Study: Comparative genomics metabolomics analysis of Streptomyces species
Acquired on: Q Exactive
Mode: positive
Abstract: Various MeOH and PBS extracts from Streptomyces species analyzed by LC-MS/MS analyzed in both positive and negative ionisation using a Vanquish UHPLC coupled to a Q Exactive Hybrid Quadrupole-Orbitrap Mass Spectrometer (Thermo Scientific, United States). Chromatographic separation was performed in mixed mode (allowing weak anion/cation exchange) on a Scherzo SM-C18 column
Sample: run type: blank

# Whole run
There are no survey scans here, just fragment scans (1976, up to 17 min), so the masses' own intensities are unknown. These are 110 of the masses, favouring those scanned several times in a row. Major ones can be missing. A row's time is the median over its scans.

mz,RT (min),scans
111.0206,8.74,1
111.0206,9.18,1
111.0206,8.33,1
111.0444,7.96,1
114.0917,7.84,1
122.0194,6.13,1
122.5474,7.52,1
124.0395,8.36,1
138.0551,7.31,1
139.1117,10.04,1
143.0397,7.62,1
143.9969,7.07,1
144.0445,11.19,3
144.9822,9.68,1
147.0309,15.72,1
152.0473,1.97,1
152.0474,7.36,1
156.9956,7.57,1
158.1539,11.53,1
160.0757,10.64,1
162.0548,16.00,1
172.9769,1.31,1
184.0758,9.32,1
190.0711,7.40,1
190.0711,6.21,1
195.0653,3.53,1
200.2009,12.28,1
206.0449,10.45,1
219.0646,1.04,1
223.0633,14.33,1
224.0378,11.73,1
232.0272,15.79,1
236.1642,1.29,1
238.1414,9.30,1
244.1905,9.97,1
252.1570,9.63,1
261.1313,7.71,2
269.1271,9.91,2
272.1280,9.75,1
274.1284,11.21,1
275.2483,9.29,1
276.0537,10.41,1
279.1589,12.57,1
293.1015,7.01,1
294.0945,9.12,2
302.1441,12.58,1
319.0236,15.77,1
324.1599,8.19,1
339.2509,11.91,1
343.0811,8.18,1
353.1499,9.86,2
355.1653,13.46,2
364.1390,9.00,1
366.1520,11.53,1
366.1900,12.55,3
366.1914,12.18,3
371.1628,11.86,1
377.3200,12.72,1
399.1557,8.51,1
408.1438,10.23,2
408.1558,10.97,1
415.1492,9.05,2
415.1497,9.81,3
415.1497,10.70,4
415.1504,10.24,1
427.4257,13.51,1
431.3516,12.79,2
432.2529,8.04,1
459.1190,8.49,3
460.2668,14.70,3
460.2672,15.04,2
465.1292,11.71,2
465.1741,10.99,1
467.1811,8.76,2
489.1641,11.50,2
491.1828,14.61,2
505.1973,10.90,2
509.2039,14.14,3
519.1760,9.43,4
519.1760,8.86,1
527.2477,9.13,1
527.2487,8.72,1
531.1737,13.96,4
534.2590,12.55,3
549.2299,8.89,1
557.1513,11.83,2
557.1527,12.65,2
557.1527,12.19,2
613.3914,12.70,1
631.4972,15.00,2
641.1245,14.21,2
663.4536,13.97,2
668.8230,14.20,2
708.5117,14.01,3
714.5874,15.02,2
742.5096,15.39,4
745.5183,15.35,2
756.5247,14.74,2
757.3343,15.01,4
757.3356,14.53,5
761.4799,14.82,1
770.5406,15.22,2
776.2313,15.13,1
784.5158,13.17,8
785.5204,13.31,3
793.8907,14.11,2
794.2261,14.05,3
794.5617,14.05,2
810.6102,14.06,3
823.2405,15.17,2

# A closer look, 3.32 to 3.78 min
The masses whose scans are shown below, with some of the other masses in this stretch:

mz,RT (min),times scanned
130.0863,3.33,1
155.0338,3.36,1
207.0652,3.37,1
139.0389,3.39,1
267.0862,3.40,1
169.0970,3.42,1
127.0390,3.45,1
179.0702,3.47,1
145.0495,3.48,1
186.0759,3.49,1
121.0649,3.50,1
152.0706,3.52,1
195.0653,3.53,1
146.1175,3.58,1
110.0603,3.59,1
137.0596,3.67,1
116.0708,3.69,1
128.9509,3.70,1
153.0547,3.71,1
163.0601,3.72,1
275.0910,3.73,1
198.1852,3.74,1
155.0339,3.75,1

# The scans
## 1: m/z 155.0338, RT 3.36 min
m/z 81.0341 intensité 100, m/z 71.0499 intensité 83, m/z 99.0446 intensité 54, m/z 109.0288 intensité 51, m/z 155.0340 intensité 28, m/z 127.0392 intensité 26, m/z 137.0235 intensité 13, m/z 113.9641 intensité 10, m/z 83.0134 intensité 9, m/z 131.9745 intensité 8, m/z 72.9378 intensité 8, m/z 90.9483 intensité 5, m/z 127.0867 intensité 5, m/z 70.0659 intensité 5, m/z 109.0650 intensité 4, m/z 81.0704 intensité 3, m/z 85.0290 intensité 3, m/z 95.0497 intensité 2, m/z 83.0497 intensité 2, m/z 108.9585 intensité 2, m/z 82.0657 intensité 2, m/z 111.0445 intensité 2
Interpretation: [M+H]+, C7H6O4, O=C1C=C2C(=CCOC2O)O1, patulin [level 2] Regioisomers cannot be ruled out by MS2. Belongs to Pyrans.
Peak assignments:
71.0499: C4H7O+ (loss of C3O3)
81.0341: C5H5O+ (loss of C2H2O3)
83.0134: C4H3O2+ (loss of C3H4O2)
83.0497: C5H7O+ (loss of C2O3)
85.0290: C4H5O2+ (loss of C3H2O2)
99.0446: C5H7O2+ (loss of C2O2)
109.0288: C6H5O2+ (loss of CH2O2)
127.0392: C6H7O3+ (loss of CO)
137.0235: C7H5O3+ (loss of H2O)
155.0340: precursor

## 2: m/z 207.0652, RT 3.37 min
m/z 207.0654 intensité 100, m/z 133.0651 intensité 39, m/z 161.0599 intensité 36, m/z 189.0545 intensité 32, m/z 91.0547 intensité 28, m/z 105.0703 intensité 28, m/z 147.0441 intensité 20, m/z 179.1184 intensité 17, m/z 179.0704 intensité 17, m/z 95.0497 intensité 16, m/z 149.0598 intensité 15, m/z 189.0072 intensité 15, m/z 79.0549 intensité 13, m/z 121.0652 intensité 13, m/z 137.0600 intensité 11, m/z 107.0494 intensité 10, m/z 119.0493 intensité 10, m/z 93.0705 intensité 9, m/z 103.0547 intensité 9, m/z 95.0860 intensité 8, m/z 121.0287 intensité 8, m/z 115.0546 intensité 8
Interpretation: The ion is C11H11O4+. Estimated probability 0.99.
Peak assignments:
79.0549: C6H7+ (loss of C5H4O4)
91.0547: C7H7+ (loss of C4H4O4)
93.0705: C7H9+ (loss of C4H2O4)
95.0497: C6H7O+ (loss of C5H4O3)
103.0547: C8H7+ (loss of C3H4O4)
105.0703: C8H9+ (loss of C3H2O4)
107.0494: C7H7O+ (loss of C4H4O3)
115.0546: C9H7+ (loss of C2H4O4)
119.0493: C8H7O+ (loss of C3H4O3)
121.0287: C7H5O2+ (loss of C4H6O2)
121.0652: C8H9O+ (loss of C3H2O3)
133.0651: C9H9O+ (loss of C2H2O3)
137.0600: C8H9O2+ (loss of C3H2O2)
147.0441: C9H7O2+ (loss of C2H4O2)
149.0598: C9H9O2+ (loss of C2H2O2)
161.0599: C10H9O2+ (loss of CH2O2)
179.0704: C10H11O3+ (loss of CO)
189.0545: C11H9O3+ (loss of H2O)
207.0654: precursor

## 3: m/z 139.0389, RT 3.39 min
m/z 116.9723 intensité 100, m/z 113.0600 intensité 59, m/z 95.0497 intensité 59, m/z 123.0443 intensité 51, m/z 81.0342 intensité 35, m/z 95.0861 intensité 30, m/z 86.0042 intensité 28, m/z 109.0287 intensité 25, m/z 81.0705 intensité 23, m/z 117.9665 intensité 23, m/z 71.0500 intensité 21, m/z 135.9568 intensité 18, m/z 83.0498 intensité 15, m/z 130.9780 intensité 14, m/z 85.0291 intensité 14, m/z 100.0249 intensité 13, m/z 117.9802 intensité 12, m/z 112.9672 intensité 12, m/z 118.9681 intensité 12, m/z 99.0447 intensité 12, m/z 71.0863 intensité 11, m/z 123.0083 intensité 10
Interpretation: Best ion formula, uncertain: C7H7O3+. May be an in-source fragment. Much of the strong signal is not assigned to this ion.

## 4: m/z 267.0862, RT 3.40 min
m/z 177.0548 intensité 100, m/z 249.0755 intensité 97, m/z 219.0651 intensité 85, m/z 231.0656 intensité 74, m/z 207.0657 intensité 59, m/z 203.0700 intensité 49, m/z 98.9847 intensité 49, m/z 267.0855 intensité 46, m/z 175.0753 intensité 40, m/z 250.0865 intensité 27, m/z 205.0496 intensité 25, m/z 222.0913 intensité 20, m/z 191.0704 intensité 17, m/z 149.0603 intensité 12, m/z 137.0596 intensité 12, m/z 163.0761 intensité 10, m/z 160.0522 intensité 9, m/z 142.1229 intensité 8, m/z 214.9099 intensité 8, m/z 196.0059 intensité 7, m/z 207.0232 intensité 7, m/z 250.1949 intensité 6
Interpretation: C13H15O6+; most likely C13H14O6 as [M+H]+. No structure assigned. Estimated probability 0.86.
Peak assignments:
137.0596: C8H9O2+ (loss of C5H6O4)
149.0603: C9H9O2+ (loss of C4H6O4)
163.0761: C10H11O2+ (loss of C3H4O4)
175.0753: C11H11O2+ (loss of C2H4O4)
177.0548: C10H9O3+ (loss of C3H6O3)
191.0704: C11H11O3+ (loss of C2H4O3)
203.0700: C12H11O3+ (loss of CH2O2 + H2O)
205.0496: C11H9O4+ (loss of C2H6O2)
207.0657: C11H11O4+ (loss of C2H4O2)
219.0651: C12H11O4+ (loss of CH4O2)
231.0656: C13H11O4+ (loss of 2 H2O)
249.0755: C13H13O5+ (loss of H2O)
267.0855: precursor

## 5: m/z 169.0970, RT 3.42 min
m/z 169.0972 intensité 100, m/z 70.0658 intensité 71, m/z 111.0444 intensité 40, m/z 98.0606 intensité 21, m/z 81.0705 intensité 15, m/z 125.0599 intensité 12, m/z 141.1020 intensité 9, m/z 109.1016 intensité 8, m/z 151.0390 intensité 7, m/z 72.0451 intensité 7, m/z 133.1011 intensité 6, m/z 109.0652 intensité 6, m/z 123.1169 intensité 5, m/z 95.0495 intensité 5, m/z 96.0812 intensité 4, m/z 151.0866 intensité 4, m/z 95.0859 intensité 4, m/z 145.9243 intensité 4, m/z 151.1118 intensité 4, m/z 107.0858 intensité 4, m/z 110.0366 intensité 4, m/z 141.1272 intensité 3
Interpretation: The ion is C8H13N2O2+. Estimated probability 0.99.
Peak assignments:
70.0658: C4H8N+ (loss of C4H5NO2)
72.0451: C3H6NO+ (loss of C5H7NO)
81.0705: C6H9+ (loss of C2H4N2O2)
95.0495: C6H7O+ (loss of C2H6N2O)
95.0859: C7H11+ (loss of CH2N2O2)
96.0812: C6H10N+ (loss of C2H3NO2)
98.0606: C5H8NO+ (loss of C3H5NO)
109.0652: C7H9O+ (loss of CH4N2O)
111.0444: C6H7O2+ (loss of C2H6N2)
125.0599: C7H9O2+ (loss of CH4N2)
141.1020: C7H13N2O+ (loss of CO)
151.0866: C8H11N2O+ (loss of H2O)
169.0972: precursor

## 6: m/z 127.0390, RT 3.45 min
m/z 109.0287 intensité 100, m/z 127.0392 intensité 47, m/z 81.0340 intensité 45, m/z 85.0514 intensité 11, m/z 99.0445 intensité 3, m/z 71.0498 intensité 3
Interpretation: The ion is C6H7O3+. Estimated probability 1.00.
Peak assignments:
81.0340: C5H5O+ (loss of CH2O2)
109.0287: C6H5O2+ (loss of H2O)
127.0392: precursor

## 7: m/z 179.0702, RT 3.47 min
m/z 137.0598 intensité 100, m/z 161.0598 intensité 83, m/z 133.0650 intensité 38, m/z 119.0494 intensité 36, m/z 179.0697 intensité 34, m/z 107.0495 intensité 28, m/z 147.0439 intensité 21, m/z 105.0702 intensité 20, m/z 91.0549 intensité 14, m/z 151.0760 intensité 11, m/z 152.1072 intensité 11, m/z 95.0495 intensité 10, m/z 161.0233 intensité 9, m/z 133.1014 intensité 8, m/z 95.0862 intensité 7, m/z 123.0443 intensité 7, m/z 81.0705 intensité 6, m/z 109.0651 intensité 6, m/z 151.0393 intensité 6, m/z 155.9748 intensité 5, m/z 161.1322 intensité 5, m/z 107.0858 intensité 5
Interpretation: C10H11O3+; most likely C10H10O3 as [M+H]+. No structure assigned. Estimated probability 0.84.
Peak assignments:
81.0705: C6H9+ (loss of C4H2O3)
91.0549: C7H7+ (loss of C3H4O3)
95.0495: C6H7O+ (loss of C4H4O2)
95.0862: C7H11+ (loss of C3O3)
105.0702: C8H9+ (loss of C2H2O3)
107.0495: C7H7O+ (loss of C3H4O2)
107.0858: C8H11+ (loss of C2O3)
109.0651: C7H9O+ (loss of C3H2O2)
119.0494: C8H7O+ (loss of C2H4O2)
123.0443: C7H7O2+ (loss of C3H4O)
133.0650: C9H9O+ (loss of CH2O2)
137.0598: C8H9O2+ (loss of C2H2O)
147.0439: C9H7O2+ (loss of CH4O)
151.0393: C8H7O3+ (loss of C2H4)
151.0760: C9H11O2+ (loss of CO)
161.0598: C10H9O2+ (loss of H2O)
179.0697: precursor

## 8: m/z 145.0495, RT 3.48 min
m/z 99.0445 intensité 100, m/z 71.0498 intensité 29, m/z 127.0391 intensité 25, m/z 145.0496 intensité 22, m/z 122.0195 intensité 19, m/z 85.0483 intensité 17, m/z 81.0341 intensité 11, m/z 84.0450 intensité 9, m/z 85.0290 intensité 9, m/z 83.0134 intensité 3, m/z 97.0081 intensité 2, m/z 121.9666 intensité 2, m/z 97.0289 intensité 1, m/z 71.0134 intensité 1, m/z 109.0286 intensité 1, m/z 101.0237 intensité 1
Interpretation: The ion is C6H9O4+. Estimated probability 1.00.
Peak assignments:
71.0498: C4H7O+ (loss of C2H2O3)
81.0341: C5H5O+ (loss of CH2O2 + H2O)
85.0290: C4H5O2+ (loss of C2H4O2)
99.0445: C5H7O2+ (loss of CH2O2)
127.0391: C6H7O3+ (loss of H2O)
145.0496: precursor

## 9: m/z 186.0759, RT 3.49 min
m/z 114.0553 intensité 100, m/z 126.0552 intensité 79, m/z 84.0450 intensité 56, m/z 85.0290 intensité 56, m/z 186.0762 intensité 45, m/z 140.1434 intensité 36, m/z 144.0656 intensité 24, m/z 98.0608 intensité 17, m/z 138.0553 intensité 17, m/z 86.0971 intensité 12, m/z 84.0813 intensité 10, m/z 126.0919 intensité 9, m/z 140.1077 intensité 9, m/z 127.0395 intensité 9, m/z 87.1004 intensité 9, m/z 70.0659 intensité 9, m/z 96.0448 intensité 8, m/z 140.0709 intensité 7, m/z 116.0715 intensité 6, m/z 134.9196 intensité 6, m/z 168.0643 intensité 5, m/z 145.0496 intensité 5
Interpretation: The ion is C8H12NO4+. Estimated probability 1.00.
Peak assignments:
70.0659: C4H8N+ (loss of C4H4O4)
84.0450: C4H6NO+ (loss of C4H6O3)
84.0813: C5H10N+ (loss of C3H2O4)
85.0290: C4H5O2+ (loss of C4H7NO2)
86.0971: C5H12N+ (loss of C3O4)
96.0448: C5H6NO+ (loss of C3H6O3)
98.0608: C5H8NO+ (loss of C3H4O3)
114.0553: C5H8NO2+ (loss of C3H4O2)
116.0715: C5H10NO2+ (loss of C3H2O2)
126.0552: C6H8NO2+ (loss of C2H4O2)
127.0395: C6H7O3+ (loss of C2H5NO)
138.0553: C7H8NO2+ (loss of CH4O2)
140.0709: C7H10NO2+ (loss of CH2O2)
144.0656: C6H10NO3+ (loss of C2H2O)
145.0496: C6H9O4+ (loss of C2H3N)
186.0762: precursor

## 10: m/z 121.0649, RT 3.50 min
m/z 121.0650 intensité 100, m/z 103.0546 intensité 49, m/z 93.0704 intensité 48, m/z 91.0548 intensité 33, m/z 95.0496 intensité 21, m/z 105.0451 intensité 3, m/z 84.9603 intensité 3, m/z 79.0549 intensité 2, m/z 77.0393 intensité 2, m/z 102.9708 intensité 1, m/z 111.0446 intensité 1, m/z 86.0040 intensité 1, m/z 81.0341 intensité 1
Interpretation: The ion is C8H9O+. Estimated probability 1.00.
Peak assignments:
91.0548: C7H7+ (loss of CH2O)
93.0704: C7H9+ (loss of CO)
95.0496: C6H7O+ (loss of C2H2)
103.0546: C8H7+ (loss of H2O)
121.0650: precursor

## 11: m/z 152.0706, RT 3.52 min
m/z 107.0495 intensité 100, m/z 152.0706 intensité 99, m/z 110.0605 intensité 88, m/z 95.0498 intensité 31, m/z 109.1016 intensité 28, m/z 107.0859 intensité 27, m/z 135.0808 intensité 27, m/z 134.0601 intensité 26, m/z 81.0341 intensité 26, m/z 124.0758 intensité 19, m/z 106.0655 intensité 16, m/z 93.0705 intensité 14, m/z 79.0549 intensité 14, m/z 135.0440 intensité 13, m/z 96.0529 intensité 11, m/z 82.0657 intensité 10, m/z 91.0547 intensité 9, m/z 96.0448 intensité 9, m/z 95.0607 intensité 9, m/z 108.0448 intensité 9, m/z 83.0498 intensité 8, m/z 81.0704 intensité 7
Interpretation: The ion is C8H10NO2+. Estimated probability 1.00.
Peak assignments:
79.0549: C6H7+ (loss of C2H3NO2)
81.0341: C5H5O+ (loss of C3H5NO)
81.0704: C6H9+ (loss of C2HNO2)
82.0657: C5H8N+ (loss of C3H2O2)
83.0498: C5H7O+ (loss of C3H3NO)
91.0547: C7H7+ (loss of CH3NO2)
93.0705: C7H9+ (loss of CHNO2)
95.0498: C6H7O+ (loss of C2H3NO)
96.0448: C5H6NO+ (loss of C3H4O)
106.0655: C7H8N+ (loss of CH2O2)
107.0495: C7H7O+ (loss of CH3NO)
108.0448: C6H6NO+ (loss of C2H4O)
110.0605: C6H8NO+ (loss of C2H2O)
124.0758: C7H10NO+ (loss of CO)
134.0601: C8H8NO+ (loss of H2O)
135.0440: C8H7O2+ (loss of NH3)
152.0706: precursor

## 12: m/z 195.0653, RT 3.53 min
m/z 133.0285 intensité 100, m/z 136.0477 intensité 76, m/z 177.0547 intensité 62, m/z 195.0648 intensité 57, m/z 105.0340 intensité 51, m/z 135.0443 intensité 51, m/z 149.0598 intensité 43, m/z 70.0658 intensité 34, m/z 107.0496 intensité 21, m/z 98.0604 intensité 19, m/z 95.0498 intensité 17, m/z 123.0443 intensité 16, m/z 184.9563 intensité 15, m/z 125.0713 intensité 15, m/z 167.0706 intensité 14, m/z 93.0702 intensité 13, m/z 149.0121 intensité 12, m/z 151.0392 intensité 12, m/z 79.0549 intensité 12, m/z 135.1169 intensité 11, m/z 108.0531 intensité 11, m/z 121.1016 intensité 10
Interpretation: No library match. No formula scored well. Neutral losses: H2O to 177.0547, CO to 167.0706, CH2O2 to 149.0598, C2H4O2 to 135.0443. Small ions: 125.0713 C6H9N2O+, 123.0443 C7H7O2+, 107.0496 C7H7O+, 95.0498 C6H7O+, 93.0702 C7H9+, 79.0549 C6H7+.

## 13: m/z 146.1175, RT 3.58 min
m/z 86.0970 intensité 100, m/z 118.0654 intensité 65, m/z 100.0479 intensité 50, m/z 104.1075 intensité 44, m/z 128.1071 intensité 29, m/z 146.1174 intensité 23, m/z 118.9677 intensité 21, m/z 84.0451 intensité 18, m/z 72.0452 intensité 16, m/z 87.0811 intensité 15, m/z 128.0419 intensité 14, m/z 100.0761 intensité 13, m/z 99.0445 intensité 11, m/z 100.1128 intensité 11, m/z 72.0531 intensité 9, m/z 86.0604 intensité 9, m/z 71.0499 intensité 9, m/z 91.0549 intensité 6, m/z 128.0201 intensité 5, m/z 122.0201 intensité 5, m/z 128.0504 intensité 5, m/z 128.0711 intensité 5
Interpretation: The ion is C7H16NO2+. Estimated probability 1.00.
Peak assignments:
71.0499: C4H7O+ (loss of C3H9NO)
72.0452: C3H6NO+ (loss of C4H10O)
84.0451: C4H6NO+
86.0604: C4H8NO+ (loss of C3H8O)
86.0970: C5H12N+ (loss of C2H4O2)
87.0811: C5H11O+ (loss of C2H5NO)
100.0761: C5H10NO+ (loss of C2H6O)
100.1128: C6H14N+ (loss of CH2O2)
104.1075: C5H14NO+ (loss of C2H2O)
128.1071: C7H14NO+ (loss of H2O)
146.1174: precursor

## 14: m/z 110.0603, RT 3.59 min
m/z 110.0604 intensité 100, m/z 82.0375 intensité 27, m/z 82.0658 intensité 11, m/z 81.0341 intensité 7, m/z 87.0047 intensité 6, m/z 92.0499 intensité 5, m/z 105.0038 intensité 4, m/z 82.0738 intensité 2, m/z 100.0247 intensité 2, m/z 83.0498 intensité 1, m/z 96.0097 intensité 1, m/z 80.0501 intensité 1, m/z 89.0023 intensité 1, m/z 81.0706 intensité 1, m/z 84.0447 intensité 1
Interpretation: C6H8NO+; most likely C6H7NO as [M+H]+. No structure assigned.

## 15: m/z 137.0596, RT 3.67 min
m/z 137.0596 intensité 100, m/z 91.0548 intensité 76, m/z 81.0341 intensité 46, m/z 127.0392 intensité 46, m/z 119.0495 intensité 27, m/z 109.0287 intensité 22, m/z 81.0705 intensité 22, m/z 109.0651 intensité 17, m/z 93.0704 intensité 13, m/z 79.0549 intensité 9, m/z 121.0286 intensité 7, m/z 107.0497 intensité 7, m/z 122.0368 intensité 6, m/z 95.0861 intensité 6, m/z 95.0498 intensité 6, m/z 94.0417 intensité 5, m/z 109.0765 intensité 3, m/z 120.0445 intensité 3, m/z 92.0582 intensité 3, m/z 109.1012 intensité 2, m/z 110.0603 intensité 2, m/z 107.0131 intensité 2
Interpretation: The ion is C8H9O2+. Estimated probability 1.00.
Peak assignments:
79.0549: C6H7+ (loss of C2H2O2)
81.0341: C5H5O+ (loss of C3H4O)
81.0705: C6H9+ (loss of C2O2)
91.0548: C7H7+ (loss of CH2O2)
93.0704: C7H9+ (loss of CO2)
95.0498: C6H7O+ (loss of C2H2O)
107.0497: C7H7O+ (loss of CH2O)
109.0287: C6H5O2+ (loss of C2H4)
109.0651: C7H9O+ (loss of CO)
119.0495: C8H7O+ (loss of H2O)
121.0286: C7H5O2+ (loss of CH4)
137.0596: precursor

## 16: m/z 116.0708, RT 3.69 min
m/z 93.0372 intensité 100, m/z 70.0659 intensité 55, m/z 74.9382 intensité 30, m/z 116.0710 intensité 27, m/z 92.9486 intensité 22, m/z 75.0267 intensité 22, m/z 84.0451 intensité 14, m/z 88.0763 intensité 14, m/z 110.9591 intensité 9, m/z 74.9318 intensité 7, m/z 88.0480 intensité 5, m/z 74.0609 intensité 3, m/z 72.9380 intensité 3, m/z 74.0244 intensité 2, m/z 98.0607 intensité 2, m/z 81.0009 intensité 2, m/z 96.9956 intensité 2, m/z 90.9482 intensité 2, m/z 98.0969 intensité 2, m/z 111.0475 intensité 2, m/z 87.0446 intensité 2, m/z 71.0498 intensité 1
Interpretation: The ion is C5H10NO2+. Much of the strong signal is not assigned to this ion.

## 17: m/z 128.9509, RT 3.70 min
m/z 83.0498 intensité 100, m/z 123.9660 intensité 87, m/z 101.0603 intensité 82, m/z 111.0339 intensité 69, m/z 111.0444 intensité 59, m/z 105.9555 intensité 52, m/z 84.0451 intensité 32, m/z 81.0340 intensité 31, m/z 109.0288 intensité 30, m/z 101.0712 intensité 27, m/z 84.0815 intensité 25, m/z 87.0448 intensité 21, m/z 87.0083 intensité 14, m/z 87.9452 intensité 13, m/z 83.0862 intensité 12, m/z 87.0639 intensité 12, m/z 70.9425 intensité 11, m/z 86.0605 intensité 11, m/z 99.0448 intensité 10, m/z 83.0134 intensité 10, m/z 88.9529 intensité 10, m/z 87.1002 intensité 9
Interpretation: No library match. No formula scored well.

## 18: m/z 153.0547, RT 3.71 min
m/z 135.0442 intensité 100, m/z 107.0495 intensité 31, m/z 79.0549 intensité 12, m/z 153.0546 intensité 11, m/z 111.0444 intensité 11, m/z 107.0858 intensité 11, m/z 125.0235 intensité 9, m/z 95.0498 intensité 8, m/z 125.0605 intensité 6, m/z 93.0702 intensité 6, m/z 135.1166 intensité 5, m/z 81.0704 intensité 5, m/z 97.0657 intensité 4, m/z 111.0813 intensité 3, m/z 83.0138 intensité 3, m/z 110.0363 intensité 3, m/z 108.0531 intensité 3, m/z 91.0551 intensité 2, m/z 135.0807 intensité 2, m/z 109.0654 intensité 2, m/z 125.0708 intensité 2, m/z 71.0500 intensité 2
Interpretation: The ion is C8H9O3+. Estimated probability 1.00.
Peak assignments:
79.0549: C6H7+ (loss of C2H2O3)
81.0704: C6H9+ (loss of C2O3)
95.0498: C6H7O+ (loss of C2H2O2)
97.0657: C6H9O+ (loss of C2O2)
107.0495: C7H7O+ (loss of CH2O2)
111.0444: C6H7O2+ (loss of C2H2O)
125.0235: C6H5O3+ (loss of C2H4)
125.0605: C7H9O2+ (loss of CO)
135.0442: C8H7O2+ (loss of H2O)
153.0546: precursor

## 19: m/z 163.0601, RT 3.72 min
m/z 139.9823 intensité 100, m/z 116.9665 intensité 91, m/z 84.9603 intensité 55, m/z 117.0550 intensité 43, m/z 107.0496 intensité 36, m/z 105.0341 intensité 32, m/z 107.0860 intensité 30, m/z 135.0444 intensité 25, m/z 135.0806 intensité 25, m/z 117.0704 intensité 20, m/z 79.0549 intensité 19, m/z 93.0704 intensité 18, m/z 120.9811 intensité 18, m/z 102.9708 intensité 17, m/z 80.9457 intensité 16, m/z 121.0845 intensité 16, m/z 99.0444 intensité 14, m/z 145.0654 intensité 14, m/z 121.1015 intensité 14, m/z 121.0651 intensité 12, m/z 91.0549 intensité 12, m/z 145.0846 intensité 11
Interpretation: Best ion formula, uncertain: C6H11O5+. Much of the strong signal is not assigned to this ion.

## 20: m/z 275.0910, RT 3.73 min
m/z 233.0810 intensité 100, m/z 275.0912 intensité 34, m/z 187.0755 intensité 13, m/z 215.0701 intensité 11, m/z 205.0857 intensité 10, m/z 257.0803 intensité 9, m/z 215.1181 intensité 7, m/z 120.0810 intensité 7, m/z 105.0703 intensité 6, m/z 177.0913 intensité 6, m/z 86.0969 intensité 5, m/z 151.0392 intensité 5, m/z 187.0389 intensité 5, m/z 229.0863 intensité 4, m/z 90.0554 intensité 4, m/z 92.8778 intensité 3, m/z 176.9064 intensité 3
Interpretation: The ion is C15H15O5+. Estimated probability 1.00.
Peak assignments:
105.0703: C8H9+ (loss of C7H6O5)
151.0392: C8H7O3+ (loss of C7H8O2)
177.0913: C11H13O2+ (loss of C4H2O3)
187.0389: C11H7O3+ (loss of C4H8O2)
187.0755: C12H11O2+ (loss of C3H4O3)
205.0857: C12H13O3+ (loss of C3H2O2)
215.0701: C13H11O3+ (loss of C2H4O2)
229.0863: C14H13O3+ (loss of CH2O2)
233.0810: C13H13O4+ (loss of C2H2O)
275.0912: precursor

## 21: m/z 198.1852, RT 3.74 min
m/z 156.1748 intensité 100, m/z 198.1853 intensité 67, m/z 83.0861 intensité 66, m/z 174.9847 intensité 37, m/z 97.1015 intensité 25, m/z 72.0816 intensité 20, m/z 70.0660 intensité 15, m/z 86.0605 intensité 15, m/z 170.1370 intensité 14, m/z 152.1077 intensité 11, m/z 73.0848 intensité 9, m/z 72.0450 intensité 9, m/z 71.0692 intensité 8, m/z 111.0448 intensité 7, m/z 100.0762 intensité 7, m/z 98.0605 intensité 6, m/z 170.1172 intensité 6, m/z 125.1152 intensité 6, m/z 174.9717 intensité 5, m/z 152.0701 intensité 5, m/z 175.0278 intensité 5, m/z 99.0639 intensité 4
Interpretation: C12H24NO+; most likely C12H23NO as [M+H]+. No structure assigned. Estimated probability 0.79.
Peak assignments:
70.0660: C4H8N+ (loss of C8H16O)
72.0450: C3H6NO+ (loss of C9H18)
72.0816: C4H10N+ (loss of C8H14O)
83.0861: C6H11+ (loss of C6H13NO)
86.0605: C4H8NO+ (loss of C8H16)
97.1015: C7H13+ (loss of C5H11NO)
98.0605: C5H8NO+ (loss of C7H16)
100.0762: C5H10NO+ (loss of C7H14)
156.1748: C10H22N+ (loss of C2H2O)
198.1853: precursor

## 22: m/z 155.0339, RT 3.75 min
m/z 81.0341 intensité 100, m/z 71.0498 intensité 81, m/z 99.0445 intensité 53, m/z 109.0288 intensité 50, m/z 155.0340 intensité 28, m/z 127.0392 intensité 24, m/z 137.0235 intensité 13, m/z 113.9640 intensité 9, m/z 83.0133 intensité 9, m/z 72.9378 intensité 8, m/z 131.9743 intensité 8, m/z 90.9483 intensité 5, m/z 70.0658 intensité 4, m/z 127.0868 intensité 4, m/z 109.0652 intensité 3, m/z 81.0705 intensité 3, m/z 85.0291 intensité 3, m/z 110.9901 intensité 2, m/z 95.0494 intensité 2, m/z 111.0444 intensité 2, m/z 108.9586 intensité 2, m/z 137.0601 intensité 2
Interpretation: Putatively patulin (C7H6O4, [M+H]+): C1C=C2OC(=O)C=C2C(O)O1. (Organoheterocyclic compounds / Pyrans).
Peak assignments:
71.0498: C4H7O+ (loss of C3O3)
81.0341: C5H5O+ (loss of C2H2O3)
83.0133: C4H3O2+ (loss of C3H4O2)
85.0291: C4H5O2+ (loss of C3H2O2)
99.0445: C5H7O2+ (loss of C2O2)
109.0288: C6H5O2+ (loss of CH2O2)
127.0392: C6H7O3+ (loss of CO)
137.0235: C7H5O3+ (loss of H2O)
155.0340: precursor

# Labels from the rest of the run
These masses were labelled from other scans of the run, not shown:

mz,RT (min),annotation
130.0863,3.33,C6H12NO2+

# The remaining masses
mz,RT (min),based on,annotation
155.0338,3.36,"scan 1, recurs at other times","putatively patulin, C7H6O4 [M+H]+ (perhaps background, or a peak's tail)"
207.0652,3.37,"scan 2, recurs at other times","C11H11O4+ (perhaps background, or a peak's tail)"
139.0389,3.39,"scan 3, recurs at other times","tentatively C7H7O3+ (the spectrum may be mixed) (perhaps background, or a peak's tail)"
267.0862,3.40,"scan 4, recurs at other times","probably C13H14O6 [M+H]+ (perhaps background, or a peak's tail)"
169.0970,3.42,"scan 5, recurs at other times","C8H13N2O2+ (perhaps background, or a peak's tail)"
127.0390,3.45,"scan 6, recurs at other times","C6H7O3+ (perhaps background, or a peak's tail)"
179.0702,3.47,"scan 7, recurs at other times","probably C10H10O3 [M+H]+ (perhaps background, or a peak's tail)"
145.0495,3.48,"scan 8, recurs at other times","C6H9O4+ (perhaps background, or a peak's tail)"
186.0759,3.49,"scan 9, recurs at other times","C8H12NO4+ (perhaps background, or a peak's tail)"
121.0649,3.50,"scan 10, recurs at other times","C8H9O+ (perhaps background, or a peak's tail)"
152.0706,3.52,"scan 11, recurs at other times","C8H10NO2+ (perhaps background, or a peak's tail)"
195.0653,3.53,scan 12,not assigned
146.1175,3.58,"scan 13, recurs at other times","C7H16NO2+ (perhaps background, or a peak's tail)"
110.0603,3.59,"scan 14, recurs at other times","probably C6H7NO [M+H]+ (perhaps background, or a peak's tail)"
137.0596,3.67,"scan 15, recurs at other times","C8H9O2+ (perhaps background, or a peak's tail)"
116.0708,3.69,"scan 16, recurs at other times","probably C5H10NO2+ (the spectrum may be mixed) (perhaps background, or a peak's tail)"
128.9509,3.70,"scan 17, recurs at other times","not assigned (perhaps background, or a peak's tail)"
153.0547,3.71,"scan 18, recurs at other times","C8H9O3+ (perhaps background, or a peak's tail)"
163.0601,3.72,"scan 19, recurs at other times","tentatively C6H11O5+ (the spectrum may be mixed) (perhaps background, or a peak's tail)"
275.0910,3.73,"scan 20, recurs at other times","C15H15O5+ (perhaps background, or a peak's tail)"
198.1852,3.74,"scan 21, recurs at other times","probably C12H23NO [M+H]+ (perhaps background, or a peak's tail)"
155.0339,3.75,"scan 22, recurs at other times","putatively patulin, C7H6O4 [M+H]+ (perhaps background, or a peak's tail)"